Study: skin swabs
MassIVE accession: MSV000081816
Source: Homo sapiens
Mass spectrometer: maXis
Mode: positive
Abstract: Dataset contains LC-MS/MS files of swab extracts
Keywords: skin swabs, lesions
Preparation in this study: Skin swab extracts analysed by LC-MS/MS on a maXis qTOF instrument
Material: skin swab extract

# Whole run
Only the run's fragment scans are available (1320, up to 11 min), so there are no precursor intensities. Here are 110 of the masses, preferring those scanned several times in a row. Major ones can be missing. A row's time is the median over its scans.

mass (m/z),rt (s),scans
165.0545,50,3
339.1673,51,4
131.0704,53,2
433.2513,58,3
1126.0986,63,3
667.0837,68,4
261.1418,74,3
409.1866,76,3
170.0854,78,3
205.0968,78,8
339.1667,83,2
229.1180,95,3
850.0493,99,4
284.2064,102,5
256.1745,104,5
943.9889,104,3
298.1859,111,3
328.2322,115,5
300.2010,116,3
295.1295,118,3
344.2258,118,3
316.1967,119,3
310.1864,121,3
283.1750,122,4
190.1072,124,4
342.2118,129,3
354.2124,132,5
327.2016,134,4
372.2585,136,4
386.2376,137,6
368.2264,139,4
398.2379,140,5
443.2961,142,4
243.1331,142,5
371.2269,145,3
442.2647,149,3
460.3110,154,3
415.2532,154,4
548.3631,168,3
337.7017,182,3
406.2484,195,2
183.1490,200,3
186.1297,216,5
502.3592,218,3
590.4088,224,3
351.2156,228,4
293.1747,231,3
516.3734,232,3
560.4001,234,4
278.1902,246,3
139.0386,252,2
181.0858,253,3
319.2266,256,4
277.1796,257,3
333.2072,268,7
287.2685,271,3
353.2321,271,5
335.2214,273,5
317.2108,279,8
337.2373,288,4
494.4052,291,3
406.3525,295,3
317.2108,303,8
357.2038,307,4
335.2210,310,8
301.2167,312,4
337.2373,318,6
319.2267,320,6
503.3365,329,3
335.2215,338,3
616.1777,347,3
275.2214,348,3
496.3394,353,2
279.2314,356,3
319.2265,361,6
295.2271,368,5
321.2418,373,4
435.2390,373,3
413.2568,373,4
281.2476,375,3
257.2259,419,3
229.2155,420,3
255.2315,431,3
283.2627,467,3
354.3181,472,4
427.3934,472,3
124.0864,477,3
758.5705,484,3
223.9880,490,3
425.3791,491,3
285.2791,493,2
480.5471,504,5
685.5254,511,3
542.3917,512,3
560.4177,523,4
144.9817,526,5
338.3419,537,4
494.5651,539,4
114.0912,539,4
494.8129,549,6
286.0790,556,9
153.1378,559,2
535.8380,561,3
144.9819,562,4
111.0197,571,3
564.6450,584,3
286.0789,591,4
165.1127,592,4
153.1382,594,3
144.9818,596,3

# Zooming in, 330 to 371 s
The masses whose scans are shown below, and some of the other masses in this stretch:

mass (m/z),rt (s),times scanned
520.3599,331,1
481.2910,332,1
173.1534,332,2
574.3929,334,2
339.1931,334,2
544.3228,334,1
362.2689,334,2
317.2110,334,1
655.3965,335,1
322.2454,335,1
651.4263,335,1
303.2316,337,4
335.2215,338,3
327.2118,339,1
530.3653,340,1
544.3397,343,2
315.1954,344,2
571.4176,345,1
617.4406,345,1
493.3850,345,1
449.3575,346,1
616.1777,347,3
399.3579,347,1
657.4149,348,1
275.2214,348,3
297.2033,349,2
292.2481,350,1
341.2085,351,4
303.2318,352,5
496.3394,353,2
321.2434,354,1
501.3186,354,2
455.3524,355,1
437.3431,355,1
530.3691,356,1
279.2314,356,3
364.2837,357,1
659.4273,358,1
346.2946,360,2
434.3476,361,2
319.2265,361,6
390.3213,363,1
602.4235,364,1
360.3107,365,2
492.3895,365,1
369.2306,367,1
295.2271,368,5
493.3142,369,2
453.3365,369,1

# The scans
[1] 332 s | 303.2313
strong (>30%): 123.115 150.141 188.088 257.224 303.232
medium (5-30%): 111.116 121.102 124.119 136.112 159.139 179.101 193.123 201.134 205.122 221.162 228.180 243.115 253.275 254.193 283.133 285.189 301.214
Ion formula C20H31O2+; adduct and structure open.

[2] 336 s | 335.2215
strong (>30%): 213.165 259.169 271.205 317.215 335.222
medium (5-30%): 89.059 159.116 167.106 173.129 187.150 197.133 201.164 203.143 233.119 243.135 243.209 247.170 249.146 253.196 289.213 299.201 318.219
Likely formula C20H30O4 ([M+H]+, ion C20H31O4+).
Annotated peaks:
335.222 precursor
299.201 C20H27O2+ (loss of 2 H2O)
289.213 C19H29O2+ (loss of CH2O2)
271.205 C19H27O+ (loss of CH2O2 + H2O)
259.169 C17H23O2+ (loss of C3H8O2)
253.196 C19H25+
249.146 C15H21O3+ (loss of C5H10O)
247.170 C16H23O2+ (loss of C4H8O2)
243.209 C18H27+ (loss of C2H4O4)
233.119 C14H17O3+ (loss of C6H14O)
213.165 C16H21+ (loss of C4H10O4)
203.143 C14H19O+ (loss of C6H12O3)
201.164 C15H21+ (loss of C5H10O4)
187.150 C14H19+ (loss of C6H12O4)
167.106 C10H15O2+ (loss of C10H16O2)
159.116 C12H15+ (loss of C8H16O4)
Ranked candidates for C20H30O4 [M+H]+:
Agathic acid, C=C1CCC2C(C)(C(=O)O)CCCC2(C)C1CCC(C)=CC(=O)O: 0.06
9,13-Epidioxy-8(14)-abieten-18-oic acid, CC(C)C12C=C3CCC4C(C)(C(=O)O)CCCC4(C)C3(CC1)OO2: 0.06
CC(C)C1(O)C=C2C(=O)CC3C(C)(C(=O)O)CCCC3(C)C2CC1: 0.04
C=CC1(C)CC(O)C2(CCC3C(C)(C(=O)O)CCCC3(C)C2=O)C1: 0.03
none of these: 0.81

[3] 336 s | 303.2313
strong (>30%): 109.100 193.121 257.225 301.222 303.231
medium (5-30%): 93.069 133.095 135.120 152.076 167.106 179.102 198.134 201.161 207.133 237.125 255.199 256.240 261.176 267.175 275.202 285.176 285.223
Ion formula C20H31O2+; adduct and structure open.

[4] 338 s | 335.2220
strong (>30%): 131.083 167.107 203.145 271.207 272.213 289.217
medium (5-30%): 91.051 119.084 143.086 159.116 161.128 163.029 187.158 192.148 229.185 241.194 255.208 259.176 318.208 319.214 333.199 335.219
Likely formula C20H30O4 ([M+H]+, ion C20H31O4+).
Annotated peaks:
335.219 precursor
289.217 C19H29O2+ (loss of CH2O2)
271.207 C19H27O+ (loss of CH2O2 + H2O)
255.208 C19H27+ (loss of CH4O4)
241.194 C18H25+ (loss of C2H6O4)
203.145 C14H19O+ (loss of C6H12O3)
167.107 C10H15O2+ (loss of C10H16O2)
159.116 C12H15+ (loss of C8H16O4)
143.086 C11H11+ (loss of C9H20O4)
119.084 C9H11+

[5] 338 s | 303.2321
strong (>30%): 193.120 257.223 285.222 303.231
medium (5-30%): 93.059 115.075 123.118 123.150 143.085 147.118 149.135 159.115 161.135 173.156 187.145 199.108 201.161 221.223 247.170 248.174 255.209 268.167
Ion formula C20H31O2+; adduct and structure open.

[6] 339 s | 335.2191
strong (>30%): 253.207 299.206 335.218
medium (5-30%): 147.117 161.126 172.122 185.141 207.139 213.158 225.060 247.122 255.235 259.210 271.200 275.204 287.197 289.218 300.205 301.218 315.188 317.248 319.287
Ion formula C20H31O4+; adduct and structure open. A better scan would help confirm this. Much of the strong signal is not assigned to this ion.

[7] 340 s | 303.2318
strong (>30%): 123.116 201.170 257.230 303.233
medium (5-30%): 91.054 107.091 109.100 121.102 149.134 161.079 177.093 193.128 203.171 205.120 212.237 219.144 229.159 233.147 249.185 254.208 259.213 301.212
Ion formula probably C20H31O2+.

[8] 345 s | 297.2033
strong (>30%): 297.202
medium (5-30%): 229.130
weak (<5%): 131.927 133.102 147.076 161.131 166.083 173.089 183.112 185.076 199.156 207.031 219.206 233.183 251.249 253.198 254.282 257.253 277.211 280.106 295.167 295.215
Ion formula C15H30NaO4+; adduct and structure open. This ion alone may not settle the call.

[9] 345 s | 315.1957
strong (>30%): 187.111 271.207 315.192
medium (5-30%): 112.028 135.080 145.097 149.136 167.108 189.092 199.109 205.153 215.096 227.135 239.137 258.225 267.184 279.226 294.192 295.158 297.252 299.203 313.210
Likely formula C20H26O3 ([M+H]+, ion C20H27O3+). Much of the strong signal is not assigned to this ion.

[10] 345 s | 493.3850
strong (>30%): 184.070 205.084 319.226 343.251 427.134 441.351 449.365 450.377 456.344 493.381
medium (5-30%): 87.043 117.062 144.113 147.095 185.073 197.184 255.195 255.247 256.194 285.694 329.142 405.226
Precursor loses HNCO to 450.377. Small ions: 87.043 C4H7O2+.

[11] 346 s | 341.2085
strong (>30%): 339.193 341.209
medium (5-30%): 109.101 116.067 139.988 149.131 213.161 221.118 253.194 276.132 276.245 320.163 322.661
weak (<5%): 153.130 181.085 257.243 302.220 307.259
Ion formula C20H30NaO3+; adduct and structure open. This ion alone may not settle the call.

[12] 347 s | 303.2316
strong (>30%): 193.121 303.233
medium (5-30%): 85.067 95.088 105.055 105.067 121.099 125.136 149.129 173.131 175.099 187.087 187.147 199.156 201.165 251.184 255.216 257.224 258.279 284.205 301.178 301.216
Ion formula probably C20H31O2+.

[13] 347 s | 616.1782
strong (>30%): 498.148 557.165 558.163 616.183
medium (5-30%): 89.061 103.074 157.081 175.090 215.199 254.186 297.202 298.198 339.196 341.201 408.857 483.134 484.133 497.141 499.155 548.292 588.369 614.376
Precursor loses C5H8O4 to 484.133. Small ions: 89.061 C4H9O2+. Commonly read as 89.061 (polyethylene glycol unit), though other structures fit.

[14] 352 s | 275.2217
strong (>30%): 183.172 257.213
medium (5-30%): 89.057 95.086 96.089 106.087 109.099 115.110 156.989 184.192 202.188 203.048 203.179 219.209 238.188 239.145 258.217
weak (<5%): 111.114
Likely the lipid MG 12:0 (C15H30O4, [M+H]+). A better scan would help confirm this.
Annotated peaks:
257.213 C15H29O3+ (loss of H2O)
203.179 C15H23+
115.110 C7H15O+ (loss of C8H16O3)
95.086 C7H11+

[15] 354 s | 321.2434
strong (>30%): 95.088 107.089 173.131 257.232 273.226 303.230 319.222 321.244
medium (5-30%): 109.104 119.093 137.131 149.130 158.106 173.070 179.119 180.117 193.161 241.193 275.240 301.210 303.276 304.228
Ion formula probably C20H33O3+. Much of the strong signal is not assigned to this ion.

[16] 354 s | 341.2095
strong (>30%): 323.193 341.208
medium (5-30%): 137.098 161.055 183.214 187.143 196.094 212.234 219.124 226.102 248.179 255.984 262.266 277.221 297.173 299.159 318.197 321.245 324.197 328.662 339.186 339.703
Ion formula probably C20H30NaO3+. A better scan would help confirm this. Much of the strong signal is not assigned to this ion.

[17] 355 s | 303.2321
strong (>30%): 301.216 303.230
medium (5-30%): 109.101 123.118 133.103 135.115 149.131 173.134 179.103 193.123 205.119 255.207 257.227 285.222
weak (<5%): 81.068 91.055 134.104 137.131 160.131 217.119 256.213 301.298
Ion formula C20H31O2+; adduct and structure open.
Annotated peaks:
303.230 precursor
285.222 C20H29O+ (loss of H2O)
257.227 C19H29+ (loss of CH2O2)
193.123 C12H17O2+ (loss of C8H14)
173.134 C13H17+ (loss of C7H14O2)
149.131 C11H17+ (loss of C9H14O2)
137.131 C10H17+ (loss of C10H14O2)
135.115 C10H15+ (loss of C10H16O2)
123.118 C9H15+ (loss of C11H16O2)
109.101 C8H13+ (loss of C12H18O2)
91.055 C7H7+
81.068 C6H9+

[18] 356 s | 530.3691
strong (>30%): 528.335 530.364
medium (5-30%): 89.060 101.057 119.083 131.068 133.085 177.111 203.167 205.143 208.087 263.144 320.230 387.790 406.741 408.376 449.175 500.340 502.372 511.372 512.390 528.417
Precursor loses CO to 502.372. Small ions: 89.060 C4H9O2+. Commonly read as 89.060 (polyethylene glycol unit), though other structures fit.

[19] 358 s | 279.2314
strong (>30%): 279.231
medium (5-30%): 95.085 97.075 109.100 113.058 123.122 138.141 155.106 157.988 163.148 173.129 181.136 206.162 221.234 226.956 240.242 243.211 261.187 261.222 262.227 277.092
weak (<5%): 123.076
Likely formula C18H30O2 ([M+H]+, ion C18H31O2+).

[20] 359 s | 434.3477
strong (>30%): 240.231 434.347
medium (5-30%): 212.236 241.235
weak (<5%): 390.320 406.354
Likely formula C23H47NO6 ([M+H]+, ion C23H48NO6+).
Annotated peaks:
434.347 precursor
390.320 C21H44NO5+ (loss of C2H4O)
240.231 C15H30NO+ (loss of C8H18O5)
212.236 C14H30N+
Ranked candidates for C23H47NO6 [M+H]+:
CCCCCCCCCCCCN(C=O)CCOCCOCCOCCOCCO (in silico): 0.23
none of these: 0.77

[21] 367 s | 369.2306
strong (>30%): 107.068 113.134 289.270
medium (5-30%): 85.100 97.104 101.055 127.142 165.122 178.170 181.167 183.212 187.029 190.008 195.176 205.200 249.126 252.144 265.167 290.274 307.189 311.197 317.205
Small ions: 165.122 C6H17N2O3+, 113.134 C8H17+, 85.100 C6H13+.

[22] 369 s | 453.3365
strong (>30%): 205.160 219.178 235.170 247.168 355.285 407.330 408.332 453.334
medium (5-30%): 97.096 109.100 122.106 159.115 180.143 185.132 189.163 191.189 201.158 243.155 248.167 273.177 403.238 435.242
Ion formula probably C30H45O3+. Much of the strong signal is not assigned to this ion.

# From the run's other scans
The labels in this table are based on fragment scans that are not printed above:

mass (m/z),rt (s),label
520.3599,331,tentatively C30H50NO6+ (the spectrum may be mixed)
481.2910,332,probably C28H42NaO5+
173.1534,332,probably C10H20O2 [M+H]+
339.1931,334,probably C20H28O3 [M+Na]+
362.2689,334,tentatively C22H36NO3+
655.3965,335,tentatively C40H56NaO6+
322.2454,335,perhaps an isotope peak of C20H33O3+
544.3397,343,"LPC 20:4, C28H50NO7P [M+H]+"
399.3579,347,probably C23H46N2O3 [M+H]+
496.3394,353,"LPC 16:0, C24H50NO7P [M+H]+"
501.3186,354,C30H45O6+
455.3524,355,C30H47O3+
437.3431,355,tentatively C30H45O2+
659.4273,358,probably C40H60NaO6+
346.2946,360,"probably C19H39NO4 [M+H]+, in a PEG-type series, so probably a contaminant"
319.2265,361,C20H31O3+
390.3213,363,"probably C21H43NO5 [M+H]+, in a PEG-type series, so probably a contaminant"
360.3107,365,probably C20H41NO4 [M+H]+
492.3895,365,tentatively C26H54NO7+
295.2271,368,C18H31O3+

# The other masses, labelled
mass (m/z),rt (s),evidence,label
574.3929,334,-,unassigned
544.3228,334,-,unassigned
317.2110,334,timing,probably [M+H-H2O]+ of the molecule that gives 335.2215 (C20H30O4)
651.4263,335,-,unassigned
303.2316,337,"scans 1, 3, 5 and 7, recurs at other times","probably C20H31O2+ (perhaps background, or a peak's tail)"
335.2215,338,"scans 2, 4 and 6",probably C20H30O4 [M+H]+
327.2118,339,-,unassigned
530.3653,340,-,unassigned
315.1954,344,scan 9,probably C20H26O3 [M+H]+ (the spectrum may be mixed)
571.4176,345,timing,probably [2M+Na]+ of the molecule that gives 275.2214 (likely MG 12:0)
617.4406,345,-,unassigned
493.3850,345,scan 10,unassigned
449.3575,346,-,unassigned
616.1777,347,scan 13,unassigned
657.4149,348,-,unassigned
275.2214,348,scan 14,"likely MG 12:0, C15H30O4 [M+H]+"
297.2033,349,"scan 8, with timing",probably [M+Na]+ of the molecule that gives 275.2214 (likely MG 12:0)
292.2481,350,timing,probably [M+NH4]+ of the molecule that gives 275.2214 (likely MG 12:0)
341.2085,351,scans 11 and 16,probably C20H30NaO3+
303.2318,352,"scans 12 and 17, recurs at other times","tentatively C20H31O2+ (perhaps background, or a peak's tail)"
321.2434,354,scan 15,tentatively C20H33O3+ (the spectrum may be mixed)
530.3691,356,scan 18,unassigned
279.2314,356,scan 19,probably C18H30O2 [M+H]+
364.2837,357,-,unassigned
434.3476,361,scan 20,"probably C23H47NO6 [M+H]+, in a PEG-type series, so probably a contaminant"
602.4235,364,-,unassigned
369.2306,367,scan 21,unassigned
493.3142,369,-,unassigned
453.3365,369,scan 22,tentatively C30H45O3+ (the spectrum may be mixed)

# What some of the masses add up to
- At 338 s, 2 masses probably come from one molecule, C20H30O4: 335.2215 [M+H]+ and 317.2110 [M+H-H2O]+.
- At 348 s, 4 masses probably come from one molecule, likely MG 12:0 (C15H30O4): 275.2214 [M+H]+, 297.2033 [M+Na]+, 292.2481 [M+NH4]+ and 571.4176 [2M+Na]+.